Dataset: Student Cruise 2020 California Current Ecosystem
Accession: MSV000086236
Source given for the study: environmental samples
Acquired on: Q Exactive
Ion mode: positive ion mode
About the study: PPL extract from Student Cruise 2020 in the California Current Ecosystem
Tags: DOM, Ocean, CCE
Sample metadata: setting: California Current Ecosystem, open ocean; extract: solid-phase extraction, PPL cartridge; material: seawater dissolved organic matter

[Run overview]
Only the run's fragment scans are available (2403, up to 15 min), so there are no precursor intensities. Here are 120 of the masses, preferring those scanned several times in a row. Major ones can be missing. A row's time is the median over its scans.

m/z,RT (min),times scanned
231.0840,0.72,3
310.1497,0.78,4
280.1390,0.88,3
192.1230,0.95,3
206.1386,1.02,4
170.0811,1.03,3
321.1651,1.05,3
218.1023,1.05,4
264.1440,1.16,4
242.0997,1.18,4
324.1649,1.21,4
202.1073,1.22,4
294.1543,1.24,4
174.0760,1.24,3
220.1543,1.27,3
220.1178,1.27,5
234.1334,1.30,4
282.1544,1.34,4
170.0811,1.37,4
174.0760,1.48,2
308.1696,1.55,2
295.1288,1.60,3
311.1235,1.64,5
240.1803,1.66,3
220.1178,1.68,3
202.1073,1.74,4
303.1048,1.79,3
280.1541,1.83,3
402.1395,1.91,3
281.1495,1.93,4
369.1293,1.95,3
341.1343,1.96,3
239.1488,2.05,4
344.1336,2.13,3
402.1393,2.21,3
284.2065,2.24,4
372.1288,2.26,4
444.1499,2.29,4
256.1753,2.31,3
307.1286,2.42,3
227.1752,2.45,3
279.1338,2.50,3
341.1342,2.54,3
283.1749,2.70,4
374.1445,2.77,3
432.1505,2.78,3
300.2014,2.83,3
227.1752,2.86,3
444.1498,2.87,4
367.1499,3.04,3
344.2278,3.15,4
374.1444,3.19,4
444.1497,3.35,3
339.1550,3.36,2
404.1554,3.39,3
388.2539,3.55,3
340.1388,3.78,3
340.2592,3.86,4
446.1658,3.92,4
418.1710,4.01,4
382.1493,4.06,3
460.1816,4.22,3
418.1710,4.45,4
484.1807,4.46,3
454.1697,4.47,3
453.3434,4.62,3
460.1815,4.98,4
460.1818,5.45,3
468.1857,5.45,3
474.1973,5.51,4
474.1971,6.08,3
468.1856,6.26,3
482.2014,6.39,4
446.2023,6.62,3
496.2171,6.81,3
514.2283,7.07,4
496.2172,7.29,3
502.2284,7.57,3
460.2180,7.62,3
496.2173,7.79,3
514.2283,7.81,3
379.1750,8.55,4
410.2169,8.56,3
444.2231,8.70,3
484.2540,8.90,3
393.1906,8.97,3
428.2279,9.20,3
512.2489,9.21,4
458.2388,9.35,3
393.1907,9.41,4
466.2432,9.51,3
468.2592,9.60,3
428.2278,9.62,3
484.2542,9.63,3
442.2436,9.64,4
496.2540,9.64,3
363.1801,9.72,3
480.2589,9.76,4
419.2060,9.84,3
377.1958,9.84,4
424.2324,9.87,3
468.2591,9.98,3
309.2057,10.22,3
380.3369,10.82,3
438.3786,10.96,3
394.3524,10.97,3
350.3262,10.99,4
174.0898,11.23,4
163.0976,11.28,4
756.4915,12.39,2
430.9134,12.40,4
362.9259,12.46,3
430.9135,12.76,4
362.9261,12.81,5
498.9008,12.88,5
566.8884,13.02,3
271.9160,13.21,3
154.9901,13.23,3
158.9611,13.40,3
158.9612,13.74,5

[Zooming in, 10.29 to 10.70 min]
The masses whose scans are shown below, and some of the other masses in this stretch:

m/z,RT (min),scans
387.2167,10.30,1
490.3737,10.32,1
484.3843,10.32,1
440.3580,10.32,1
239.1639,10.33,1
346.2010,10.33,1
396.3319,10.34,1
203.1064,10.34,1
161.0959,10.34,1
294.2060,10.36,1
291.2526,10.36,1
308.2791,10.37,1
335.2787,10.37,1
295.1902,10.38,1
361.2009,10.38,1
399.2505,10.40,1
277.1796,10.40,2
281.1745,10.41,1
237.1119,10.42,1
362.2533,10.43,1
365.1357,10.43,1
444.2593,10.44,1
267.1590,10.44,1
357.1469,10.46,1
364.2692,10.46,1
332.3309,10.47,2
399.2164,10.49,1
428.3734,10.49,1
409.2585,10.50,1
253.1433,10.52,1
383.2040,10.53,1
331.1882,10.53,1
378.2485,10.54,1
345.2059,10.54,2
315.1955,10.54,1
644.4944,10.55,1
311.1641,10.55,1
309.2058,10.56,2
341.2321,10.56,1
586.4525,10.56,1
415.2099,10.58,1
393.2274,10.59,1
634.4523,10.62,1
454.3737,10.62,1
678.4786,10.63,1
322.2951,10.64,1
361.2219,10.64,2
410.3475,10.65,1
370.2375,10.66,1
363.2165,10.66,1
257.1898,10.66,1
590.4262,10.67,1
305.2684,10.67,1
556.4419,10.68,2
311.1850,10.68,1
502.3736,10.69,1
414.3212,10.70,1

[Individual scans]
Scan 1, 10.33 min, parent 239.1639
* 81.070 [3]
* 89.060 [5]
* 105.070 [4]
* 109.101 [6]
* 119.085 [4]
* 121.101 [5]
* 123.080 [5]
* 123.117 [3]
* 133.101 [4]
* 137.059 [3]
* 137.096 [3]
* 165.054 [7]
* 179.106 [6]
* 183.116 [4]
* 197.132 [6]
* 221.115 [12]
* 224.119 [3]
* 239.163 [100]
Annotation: Likely formula C14H22O3 ([M+H]+, ion C14H23O3+).
Fragment ions: 239.163 = precursor; 137.096 = C9H13O+; 137.059 = C8H9O2+; 133.101 = C10H13+; 123.117 = C9H15+; 123.080 = C8H11O+; 121.101 = C9H13+; 119.085 = C9H11+; 109.101 = C8H13+; 105.070 = C8H9+; 81.070 = C6H9+

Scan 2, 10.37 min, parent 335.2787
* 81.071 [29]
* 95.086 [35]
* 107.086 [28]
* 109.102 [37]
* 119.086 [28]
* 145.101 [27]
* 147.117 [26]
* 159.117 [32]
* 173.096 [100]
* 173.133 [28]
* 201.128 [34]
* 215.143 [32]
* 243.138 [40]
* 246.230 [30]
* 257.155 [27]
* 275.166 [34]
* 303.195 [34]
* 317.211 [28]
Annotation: Best ion formula, uncertain: C18H39O5+. This ion alone may not settle the call.

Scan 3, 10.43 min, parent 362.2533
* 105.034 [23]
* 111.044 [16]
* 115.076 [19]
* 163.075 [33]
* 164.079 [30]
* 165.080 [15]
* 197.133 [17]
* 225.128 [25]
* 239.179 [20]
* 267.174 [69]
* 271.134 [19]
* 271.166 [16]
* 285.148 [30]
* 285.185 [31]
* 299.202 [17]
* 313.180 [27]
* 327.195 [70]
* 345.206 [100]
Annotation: Likely formula C18H32O6 ([M+NH4]+, ion C18H36NO6+). Much of the strong signal is not assigned to this ion.

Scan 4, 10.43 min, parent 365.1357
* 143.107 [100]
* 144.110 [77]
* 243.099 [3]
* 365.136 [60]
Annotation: Likely formula C20H22O5 ([M+Na]+, ion C20H22NaO5+). A better scan would help confirm this.
Fragment ions: 365.136 = precursor; 143.107 = C8H15O2+

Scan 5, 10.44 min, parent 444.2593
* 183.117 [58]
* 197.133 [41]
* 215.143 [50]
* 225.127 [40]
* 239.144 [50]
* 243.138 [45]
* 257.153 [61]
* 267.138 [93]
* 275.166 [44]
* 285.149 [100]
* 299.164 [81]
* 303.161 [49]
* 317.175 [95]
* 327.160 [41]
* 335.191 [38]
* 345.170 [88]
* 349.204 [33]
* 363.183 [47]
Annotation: Likely formula C22H34O8 ([M+NH4]+, ion C22H38NO8+).
Fragment ions: 345.170 = C20H25O5+; 327.160 = C20H23O4+; 317.175 = C19H25O4+; 299.164 = C19H23O3+; 243.138 = C16H19O2+; 239.144 = C17H19O+; 225.127 = C16H17O+; 215.143 = C15H19O+; 197.133 = C15H17+; 183.117 = C14H15+

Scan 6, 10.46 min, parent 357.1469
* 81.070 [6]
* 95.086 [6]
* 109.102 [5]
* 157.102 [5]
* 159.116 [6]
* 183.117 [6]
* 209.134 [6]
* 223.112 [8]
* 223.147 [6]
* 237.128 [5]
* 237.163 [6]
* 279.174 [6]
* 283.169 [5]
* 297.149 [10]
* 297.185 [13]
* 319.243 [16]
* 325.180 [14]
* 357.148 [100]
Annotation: Low-mass fragments fit 157.102 C12H13+, 109.102 C8H13+, 95.086 C7H11+, 81.070 C6H9+. No confident formula. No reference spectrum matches.

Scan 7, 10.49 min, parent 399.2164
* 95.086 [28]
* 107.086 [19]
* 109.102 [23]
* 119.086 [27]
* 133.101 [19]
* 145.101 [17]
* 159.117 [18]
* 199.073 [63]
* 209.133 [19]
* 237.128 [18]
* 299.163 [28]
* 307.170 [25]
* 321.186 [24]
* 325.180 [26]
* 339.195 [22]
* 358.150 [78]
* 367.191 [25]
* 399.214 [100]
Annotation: Precursor loses CH4O to 367.191. Low-mass fragments fit 159.117 C12H15+, 145.101 C11H13+, 133.101 C10H13+, 119.086 C9H11+, 109.102 C8H13+, 107.086 C8H11+, 95.086 C7H11+. No confident formula. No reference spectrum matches.

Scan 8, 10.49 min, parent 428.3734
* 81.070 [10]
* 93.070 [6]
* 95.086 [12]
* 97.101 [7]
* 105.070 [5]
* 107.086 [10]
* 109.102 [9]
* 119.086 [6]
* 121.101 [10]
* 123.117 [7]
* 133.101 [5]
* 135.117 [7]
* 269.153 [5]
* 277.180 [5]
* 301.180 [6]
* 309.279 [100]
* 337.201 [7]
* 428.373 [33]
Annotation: Likely formula C25H50NO4 ([M]+, ion C25H50NO4+).
Fragment ions: 428.373 = precursor; 309.279 = C20H37O2+; 135.117 = C10H15+; 133.101 = C10H13+; 123.117 = C9H15+; 121.101 = C9H13+; 119.086 = C9H11+; 109.102 = C8H13+; 107.086 = C8H11+; 105.070 = C8H9+; 97.101 = C7H13+; 95.086 = C7H11+; 93.070 = C7H9+; 81.070 = C6H9+

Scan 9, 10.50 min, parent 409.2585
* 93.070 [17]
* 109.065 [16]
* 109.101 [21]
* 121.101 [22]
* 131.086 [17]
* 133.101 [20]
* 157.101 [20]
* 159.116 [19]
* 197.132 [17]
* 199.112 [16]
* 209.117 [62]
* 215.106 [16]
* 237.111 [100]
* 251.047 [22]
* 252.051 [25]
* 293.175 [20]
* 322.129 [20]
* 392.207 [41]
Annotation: Likely formula C23H36O6 ([M+H]+, ion C23H37O6+).
Fragment ions: 293.175 = C17H25O4+; 215.106 = C14H15O2+; 199.112 = C14H15O+; 197.132 = C15H17+; 159.116 = C12H15+; 157.101 = C12H13+; 133.101 = C10H13+; 131.086 = C10H11+; 121.101 = C9H13+; 109.101 = C8H13+; 109.065 = C7H9O+; 93.070 = C7H9+

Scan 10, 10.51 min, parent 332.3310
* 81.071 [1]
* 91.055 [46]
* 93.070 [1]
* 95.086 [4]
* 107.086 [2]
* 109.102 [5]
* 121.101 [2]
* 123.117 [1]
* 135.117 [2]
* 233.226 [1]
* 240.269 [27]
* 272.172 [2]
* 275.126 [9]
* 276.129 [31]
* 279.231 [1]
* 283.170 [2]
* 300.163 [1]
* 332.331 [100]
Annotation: [M]+ of C23H42N; probably Benzyl-dimethyl-tetradecylammonium, CCCCCCCCCCCCCC[N+](C)(C)Cc1ccccc1 or a near isomer. Class: Benzene and substituted derivatives.
Fragment ions: 332.331 = precursor; 240.269 = C16H34N+ (C7H8 lost); 135.117 = C10H15+; 109.102 = C8H13+; 107.086 = C8H11+; 95.086 = C7H11+; 91.055 = C7H7+
Structure candidates for C23H42N [M]+, most likely first: 0.36 Benzyl-dimethyl-tetradecylammonium, CCCCCCCCCCCCCC[N+](C)(C)Cc1ccccc1; 0.64 not listed

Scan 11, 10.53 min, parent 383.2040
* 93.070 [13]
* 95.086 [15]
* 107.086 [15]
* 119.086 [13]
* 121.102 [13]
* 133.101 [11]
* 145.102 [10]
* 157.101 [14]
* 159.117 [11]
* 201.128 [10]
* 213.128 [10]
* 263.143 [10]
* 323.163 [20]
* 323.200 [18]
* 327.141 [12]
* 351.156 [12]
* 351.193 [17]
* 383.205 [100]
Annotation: Composition C18H32NaO7+; not identified further. This ion alone may not settle the call.
Fragment ions: 383.205 = precursor; 327.141 = C14H24NaO7+ (C4H8 lost); 213.128 = C15H17O+; 201.128 = C14H17O+; 159.117 = C12H15+; 157.101 = C12H13+; 145.102 = C11H13+; 133.101 = C10H13+; 121.102 = C9H13+; 119.086 = C9H11+; 107.086 = C8H11+; 95.086 = C7H11+; 93.070 = C7H9+

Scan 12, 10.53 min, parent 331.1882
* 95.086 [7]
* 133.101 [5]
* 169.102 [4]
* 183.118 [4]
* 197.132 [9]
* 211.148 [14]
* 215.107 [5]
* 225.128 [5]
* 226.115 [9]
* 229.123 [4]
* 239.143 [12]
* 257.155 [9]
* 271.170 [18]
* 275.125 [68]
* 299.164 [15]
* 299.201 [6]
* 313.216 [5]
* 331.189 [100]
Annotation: Likely formula C18H28O4 ([M+Na]+, ion C18H28NaO4+). This ion alone may not settle the call.
Fragment ions: 331.189 = precursor; 275.125 = C14H20NaO4+ (C4H8 lost); 271.170 = C18H23O2+; 257.155 = C17H21O2+; 239.143 = C17H19O+; 229.123 = C15H17O2+; 225.128 = C16H17O+; 211.148 = C16H19+; 197.132 = C15H17+; 169.102 = C13H13+; 133.101 = C10H13+; 95.086 = C7H11+

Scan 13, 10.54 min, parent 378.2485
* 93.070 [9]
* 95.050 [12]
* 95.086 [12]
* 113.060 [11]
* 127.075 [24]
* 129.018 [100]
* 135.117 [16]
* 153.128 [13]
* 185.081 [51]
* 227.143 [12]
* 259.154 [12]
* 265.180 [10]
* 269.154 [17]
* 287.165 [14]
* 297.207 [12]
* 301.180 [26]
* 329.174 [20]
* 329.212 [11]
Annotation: [M+NH4]+ of C18H32O7; a weak lead is Tributyl citrate, CCCCOC(=O)CC(O)(CC(=O)OCCCC)C(=O)OCCCC or something close to it.
Fragment ions: 297.207 = C17H29O4+; 265.180 = C16H25O3+; 259.154 = C13H23O5+; 185.081 = C9H13O4+; 153.128 = C10H17O+; 135.117 = C10H15+; 129.018 = C5H5O4+; 127.075 = C7H11O2+; 113.060 = C6H9O2+; 95.086 = C7H11+; 95.050 = C6H7O+; 93.070 = C7H9+

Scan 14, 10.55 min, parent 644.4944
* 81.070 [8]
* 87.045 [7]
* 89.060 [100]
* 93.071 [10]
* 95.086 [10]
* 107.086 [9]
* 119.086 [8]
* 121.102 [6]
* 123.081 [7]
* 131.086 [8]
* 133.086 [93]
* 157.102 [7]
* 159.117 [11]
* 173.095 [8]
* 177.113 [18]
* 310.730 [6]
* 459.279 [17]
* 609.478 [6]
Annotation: Likely formula C32H66O11 ([M+NH4]+, ion C32H70NO11+). Class: Organooxygen compounds.
Fragment ions: 177.113 = C8H17O4+; 159.117 = C12H15+; 157.102 = C12H13+; 133.086 = C6H13O3+; 131.086 = C10H11+; 123.081 = C8H11O+; 121.102 = C9H13+; 119.086 = C9H11+; 107.086 = C8H11+; 95.086 = C7H11+; 93.071 = C7H9+; 89.060 = C4H9O2+; 87.045 = C4H7O2+; 81.070 = C6H9+
Structure candidates for C32H66O11 [M+NH4]+, most likely first: 0.37 CCCCCCCCCCCCOCCOCCOCCOCCOCCOCCOCCOCCOCCOCCO; 0.06 CC(C)CC(C)CC(CC(C)C)OCCOCCOCCOCCOCCOCCOCCOCCOCCOCCO; 0.04 CCCCCCCCCCC(C)OCCOCCOCCOCCOCCOCCOCCOCCOCCOCCO (in silico); 0.53 not listed

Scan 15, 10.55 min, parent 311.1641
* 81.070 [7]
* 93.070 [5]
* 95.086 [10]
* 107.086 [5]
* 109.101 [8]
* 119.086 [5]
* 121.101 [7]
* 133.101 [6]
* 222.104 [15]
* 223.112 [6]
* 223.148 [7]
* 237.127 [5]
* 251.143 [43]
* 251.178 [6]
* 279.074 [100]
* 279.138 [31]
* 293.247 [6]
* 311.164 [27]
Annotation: Best ion formula, uncertain: C20H23O3+.

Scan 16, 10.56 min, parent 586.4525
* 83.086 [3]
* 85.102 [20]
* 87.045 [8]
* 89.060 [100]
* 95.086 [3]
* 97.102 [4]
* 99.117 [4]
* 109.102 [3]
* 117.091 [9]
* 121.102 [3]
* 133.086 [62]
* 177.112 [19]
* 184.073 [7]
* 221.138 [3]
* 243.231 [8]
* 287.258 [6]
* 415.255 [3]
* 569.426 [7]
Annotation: [M+NH4]+ of C29H60O10; a weak lead is CCCCCCCCCCCOCCOCCOCCOCCOCCOCCOCCOCCOCCO or something close to it. Class: Organooxygen compounds.
Fragment ions: 569.426 = C29H61O10+ (NH3 lost); 287.258 = C17H35O3+; 177.112 = C8H17O4+; 133.086 = C6H13O3+; 117.091 = C6H13O2+; 97.102 = C7H13+; 89.060 = C4H9O2+; 87.045 = C4H7O2+; 85.102 = C6H13+

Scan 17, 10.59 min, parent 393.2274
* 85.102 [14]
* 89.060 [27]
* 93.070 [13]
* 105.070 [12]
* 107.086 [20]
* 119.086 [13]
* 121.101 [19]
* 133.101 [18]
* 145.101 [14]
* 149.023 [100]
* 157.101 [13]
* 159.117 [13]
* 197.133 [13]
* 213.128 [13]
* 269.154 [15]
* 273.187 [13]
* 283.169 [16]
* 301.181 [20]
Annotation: Best ion formula, uncertain: C22H33O6+.
Fragment ions: 301.181 = C19H25O3+ (C3H8O3 lost); 283.169 = C19H23O2+; 213.128 = C15H17O+; 197.133 = C15H17+; 159.117 = C12H15+; 157.101 = C12H13+; 149.023 = C8H5O3+; 145.101 = C11H13+; 133.101 = C10H13+; 121.101 = C9H13+; 119.086 = C9H11+; 107.086 = C8H11+; 105.070 = C8H9+; 93.070 = C7H9+; 85.102 = C6H13+

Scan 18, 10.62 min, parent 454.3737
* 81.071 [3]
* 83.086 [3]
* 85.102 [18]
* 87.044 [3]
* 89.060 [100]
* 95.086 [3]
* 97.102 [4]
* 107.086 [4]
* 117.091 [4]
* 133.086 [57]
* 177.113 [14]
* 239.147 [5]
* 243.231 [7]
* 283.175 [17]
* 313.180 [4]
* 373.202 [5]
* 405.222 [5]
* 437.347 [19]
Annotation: [M+NH4]+ of C23H48O7; a weak lead is CCCCCCCCCCCOCCOCCOCCOCCOCCOCCO or something close to it. Class: Organooxygen compounds.
Fragment ions: 437.347 = C23H49O7+ (NH3 lost); 283.175 = C12H27O7+; 177.113 = C8H17O4+; 133.086 = C6H13O3+; 107.086 = C8H11+; 97.102 = C7H13+; 89.060 = C4H9O2+; 85.102 = C6H13+

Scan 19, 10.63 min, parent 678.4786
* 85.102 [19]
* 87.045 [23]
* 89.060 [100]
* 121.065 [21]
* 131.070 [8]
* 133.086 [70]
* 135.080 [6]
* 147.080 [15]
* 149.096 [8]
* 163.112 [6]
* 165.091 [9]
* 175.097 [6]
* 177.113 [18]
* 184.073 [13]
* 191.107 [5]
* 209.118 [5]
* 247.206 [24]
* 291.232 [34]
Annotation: [M+NH4]+ of C35H64O11; a weak lead is CCCCCCCCCc1ccc(OCCOCCOCCOCCOCCOCCOCCOCCOCCOCCO)cc1 or something close to it. Class: Phenol ethers.
Fragment ions: 291.232 = C19H31O2+; 247.206 = C17H27O+; 209.118 = C12H17O3+; 191.107 = C12H15O2+; 177.113 = C8H17O4+; 175.097 = C8H15O4+; 165.091 = C10H13O2+; 163.112 = C11H15O+; 149.096 = C10H13O+; 147.080 = C10H11O+; 135.080 = C9H11O+; 133.086 = C6H13O3+; 131.070 = C6H11O3+; 121.065 = C8H9O+; 89.060 = C4H9O2+; 87.045 = C4H7O2+; 85.102 = C6H13+
Structure candidates for C35H64O11 [M+NH4]+, most likely first: 0.18 CCCCCCCCCc1ccc(OCCOCCOCCOCCOCCOCCOCCOCCOCCOCCO)cc1; 0.14 CCCCCCC(C)(C)c1ccc(OCCOCCOCCOCCOCCOCCOCCOCCOCCOCCO)cc1; 0.06 CC(C)CC(C)CC(C)c1ccc(OCCOCCOCCOCCOCCOCCOCCOCCOCCOCCO)cc1; 0.62 not listed

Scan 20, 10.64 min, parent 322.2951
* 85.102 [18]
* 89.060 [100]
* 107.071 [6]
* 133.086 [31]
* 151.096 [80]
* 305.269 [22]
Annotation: [M+NH4]+ of C17H36O4; a weak lead is 2-[2-(2-undecoxyethoxy)ethoxy]ethanol, CCCCCCCCCCCOCCOCCOCCO or something close to it. Class: Organooxygen compounds.
Fragment ions: 305.269 = C17H37O4+ (NH3 lost); 151.096 = C6H15O4+; 107.071 = C4H11O3+; 85.102 = C6H13+

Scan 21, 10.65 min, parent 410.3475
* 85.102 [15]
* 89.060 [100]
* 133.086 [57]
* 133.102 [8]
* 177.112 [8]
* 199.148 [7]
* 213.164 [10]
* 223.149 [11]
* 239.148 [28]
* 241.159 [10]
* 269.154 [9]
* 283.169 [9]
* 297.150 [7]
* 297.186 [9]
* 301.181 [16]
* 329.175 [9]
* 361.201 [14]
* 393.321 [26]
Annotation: [M+NH4]+ of C21H44O6; a weak lead is 2-[2-[2-[2-(2-undecoxyethoxy)ethoxy]ethoxy]ethoxy]ethanol, CCCCCCCCCCCOCCOCCOCCOCCOCCO or something close to it. Class: Organooxygen compounds.
Fragment ions: 393.321 = C21H45O6+ (NH3 lost); 239.148 = C10H23O6+; 213.164 = C16H21+; 199.148 = C15H19+; 133.102 = C10H13+; 85.102 = C6H13+

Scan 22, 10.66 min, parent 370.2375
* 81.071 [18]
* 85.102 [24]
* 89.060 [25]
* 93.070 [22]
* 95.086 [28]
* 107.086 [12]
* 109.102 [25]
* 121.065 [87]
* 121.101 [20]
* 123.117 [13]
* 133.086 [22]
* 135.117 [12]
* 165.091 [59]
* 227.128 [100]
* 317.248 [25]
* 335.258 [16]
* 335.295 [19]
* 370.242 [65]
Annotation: Low-mass fragments fit 135.117 C10H15+, 123.117 C9H15+, 121.101 C9H13+, 121.065 C8H9O+, 109.102 C8H13+, 107.086 C8H11+, 95.086 C7H11+, 93.070 C7H9+, 89.060 C4H9O2+, 85.102 C6H13+, 81.071 C6H9+. Possible markers: 89.060 (polyethylene glycol unit). No confident formula. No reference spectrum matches.

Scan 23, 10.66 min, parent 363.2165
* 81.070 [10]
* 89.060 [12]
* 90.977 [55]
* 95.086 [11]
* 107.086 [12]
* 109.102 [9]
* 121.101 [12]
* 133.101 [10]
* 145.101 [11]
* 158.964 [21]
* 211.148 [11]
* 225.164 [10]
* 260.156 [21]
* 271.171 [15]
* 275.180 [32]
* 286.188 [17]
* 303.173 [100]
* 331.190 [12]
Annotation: Likely formula C21H30O5 ([M+H]+, ion C21H31O5+).

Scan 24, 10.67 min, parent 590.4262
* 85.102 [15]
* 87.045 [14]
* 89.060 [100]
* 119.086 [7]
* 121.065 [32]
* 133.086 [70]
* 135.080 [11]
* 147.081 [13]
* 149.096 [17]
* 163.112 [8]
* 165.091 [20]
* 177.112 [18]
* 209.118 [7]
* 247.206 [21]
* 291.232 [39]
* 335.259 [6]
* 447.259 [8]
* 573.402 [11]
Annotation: [M+NH4]+ of C31H56O9; a weak lead is CCCCCCCCCc1ccc(OCCOCCOCCOCCOCCOCCOCCOCCO)cc1 or something close to it. Class: Phenol ethers.
Fragment ions: 573.402 = C31H57O9+ (NH3 lost); 447.259 = C22H39O9+; 291.232 = C19H31O2+; 247.206 = C17H27O+; 209.118 = C12H17O3+; 165.091 = C10H13O2+; 163.112 = C11H15O+; 149.096 = C10H13O+; 147.081 = C10H11O+; 135.080 = C9H11O+; 121.065 = C8H9O+; 119.086 = C9H11+; 87.045 = C4H7O2+; 85.102 = C6H13+
Structure candidates for C31H56O9 [M+NH4]+, most likely first: 0.30 CCCCCCCCCc1ccc(OCCOCCOCCOCCOCCOCCOCCOCCO)cc1; 0.20 CCCCCCC(C)(C)c1ccc(OCCOCCOCCOCCOCCOCCOCCOCCO)cc1; 0.50 not listed

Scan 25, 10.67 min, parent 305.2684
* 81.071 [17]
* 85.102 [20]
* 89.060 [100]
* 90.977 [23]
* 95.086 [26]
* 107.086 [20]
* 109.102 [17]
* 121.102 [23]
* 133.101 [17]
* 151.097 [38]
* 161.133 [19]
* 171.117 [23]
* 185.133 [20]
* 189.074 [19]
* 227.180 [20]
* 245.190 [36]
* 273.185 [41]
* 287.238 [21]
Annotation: Appears at about the same time as scan 20, and the two masses fit one molecule, C17H36O4, as [M+NH4]+ there and [M+H]+ here. That would make the ion C17H37O4+.

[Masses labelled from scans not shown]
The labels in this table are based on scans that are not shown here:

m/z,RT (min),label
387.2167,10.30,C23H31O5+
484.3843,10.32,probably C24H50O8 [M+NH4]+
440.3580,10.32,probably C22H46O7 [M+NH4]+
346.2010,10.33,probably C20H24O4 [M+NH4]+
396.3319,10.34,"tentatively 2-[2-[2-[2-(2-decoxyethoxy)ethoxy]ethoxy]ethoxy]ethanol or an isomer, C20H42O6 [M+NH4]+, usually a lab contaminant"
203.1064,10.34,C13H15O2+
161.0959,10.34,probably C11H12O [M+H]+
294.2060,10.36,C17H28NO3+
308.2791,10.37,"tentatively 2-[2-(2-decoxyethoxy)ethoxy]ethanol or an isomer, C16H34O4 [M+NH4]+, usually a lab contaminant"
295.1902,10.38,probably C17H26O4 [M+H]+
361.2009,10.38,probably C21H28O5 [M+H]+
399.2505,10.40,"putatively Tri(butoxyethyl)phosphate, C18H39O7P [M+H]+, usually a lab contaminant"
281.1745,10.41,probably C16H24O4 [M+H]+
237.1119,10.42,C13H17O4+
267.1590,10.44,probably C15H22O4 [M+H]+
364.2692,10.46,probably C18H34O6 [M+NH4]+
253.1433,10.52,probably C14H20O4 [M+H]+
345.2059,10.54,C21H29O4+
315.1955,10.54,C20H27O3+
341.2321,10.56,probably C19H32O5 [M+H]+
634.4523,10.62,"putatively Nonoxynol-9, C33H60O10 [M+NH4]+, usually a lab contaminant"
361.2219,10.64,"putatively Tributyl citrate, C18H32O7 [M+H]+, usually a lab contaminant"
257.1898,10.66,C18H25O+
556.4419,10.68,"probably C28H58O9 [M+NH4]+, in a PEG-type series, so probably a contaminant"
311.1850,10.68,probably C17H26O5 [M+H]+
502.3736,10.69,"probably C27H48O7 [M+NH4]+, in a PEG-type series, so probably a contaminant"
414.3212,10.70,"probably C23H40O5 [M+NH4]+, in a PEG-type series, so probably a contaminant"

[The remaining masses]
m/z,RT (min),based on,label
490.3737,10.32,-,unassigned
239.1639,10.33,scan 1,probably C14H22O3 [M+H]+
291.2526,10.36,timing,"probably [M+H]+ of the molecule that gives 308.2791 (tentatively 2-[2-(2-decoxyethoxy)ethoxy]ethanol or an isomer), usually a lab contaminant"
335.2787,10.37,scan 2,tentatively C18H39O5+
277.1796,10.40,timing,probably [M+H-H2O]+ of the molecule that gives 295.1902 (C17H26O4)
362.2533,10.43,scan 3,probably C18H32O6 [M+NH4]+ (the spectrum may be mixed)
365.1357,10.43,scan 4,probably C20H22O5 [M+Na]+
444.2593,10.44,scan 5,probably C22H34O8 [M+NH4]+
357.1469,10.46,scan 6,unassigned
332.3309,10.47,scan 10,"likely Benzyl-dimethyl-tetradecylammonium or an isomer, C23H42N [M]+, usually a lab contaminant"
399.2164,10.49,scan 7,unassigned
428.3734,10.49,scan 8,probably C25H50NO4 [M]+
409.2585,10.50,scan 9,probably C23H36O6 [M+H]+
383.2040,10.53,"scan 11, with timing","probably [M+Na]+ of the molecule that gives 378.2485 (tentatively Tributyl citrate or an isomer), usually a lab contaminant"
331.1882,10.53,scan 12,probably C18H28O4 [M+Na]+
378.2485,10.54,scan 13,"tentatively Tributyl citrate or an isomer, C18H32O7 [M+NH4]+, usually a lab contaminant"
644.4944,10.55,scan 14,"probably C32H66O11 [M+NH4]+, in a PEG-type series, so probably a contaminant"
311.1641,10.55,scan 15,tentatively C20H23O3+
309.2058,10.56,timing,probably [M+H]+ of the molecule that gives 331.1882 (C18H28O4)
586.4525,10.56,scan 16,"tentatively CCCCCCCCCCCOCCOCCOCCOCCOCCOCCOCCOCCOCCO or an isomer, C29H60O10 [M+NH4]+, usually a lab contaminant"
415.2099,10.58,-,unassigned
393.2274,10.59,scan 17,tentatively C22H33O6+
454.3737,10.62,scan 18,"tentatively CCCCCCCCCCCOCCOCCOCCOCCOCCOCCO or an isomer, C23H48O7 [M+NH4]+, usually a lab contaminant"
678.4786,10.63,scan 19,"tentatively CCCCCCCCCc1ccc(OCCOCCOCCOCCOCCOCCOCCOCCOCCOCCO)cc1 or an isomer, C35H64O11 [M+NH4]+, usually a lab contaminant"
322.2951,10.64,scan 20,"tentatively 2-[2-(2-undecoxyethoxy)ethoxy]ethanol or an isomer, C17H36O4 [M+NH4]+, usually a lab contaminant"
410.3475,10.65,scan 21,"tentatively 2-[2-[2-[2-(2-undecoxyethoxy)ethoxy]ethoxy]ethoxy]ethanol or an isomer, C21H44O6 [M+NH4]+, usually a lab contaminant"
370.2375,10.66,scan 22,unassigned
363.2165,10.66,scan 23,probably C21H30O5 [M+H]+
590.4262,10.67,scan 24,"tentatively CCCCCCCCCc1ccc(OCCOCCOCCOCCOCCOCCOCCOCCO)cc1 or an isomer, C31H56O9 [M+NH4]+, usually a lab contaminant"
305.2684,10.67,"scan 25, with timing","probably [M+H]+ of the molecule that gives 322.2951 (tentatively 2-[2-(2-undecoxyethoxy)ethoxy]ethanol or an isomer), usually a lab contaminant"

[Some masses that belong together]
- At 10.37 min, 2 masses probably come from one molecule, tentatively 2-[2-(2-decoxyethoxy)ethoxy]ethanol or an isomer (C16H34O4), usually a lab contaminant: 308.2791 [M+NH4]+ and 291.2526 [M+H]+.
- At 10.38 min, 2 masses probably come from one molecule, C17H26O4: 295.1902 [M+H]+ and 277.1796 [M+H-H2O]+.
- At 10.53 min, 2 masses probably come from one molecule, C18H28O4: 331.1882 [M+Na]+ and 309.2058 [M+H]+.
- At 10.54 min, 2 masses probably come from one molecule, tentatively Tributyl citrate or an isomer (C18H32O7), usually a lab contaminant: 378.2485 [M+NH4]+ and 383.2040 [M+Na]+.
- At 10.64 min, 2 masses probably come from one molecule, tentatively 2-[2-(2-undecoxyethoxy)ethoxy]ethanol or an isomer (C17H36O4), usually a lab contaminant: 322.2951 [M+NH4]+ and 305.2684 [M+H]+.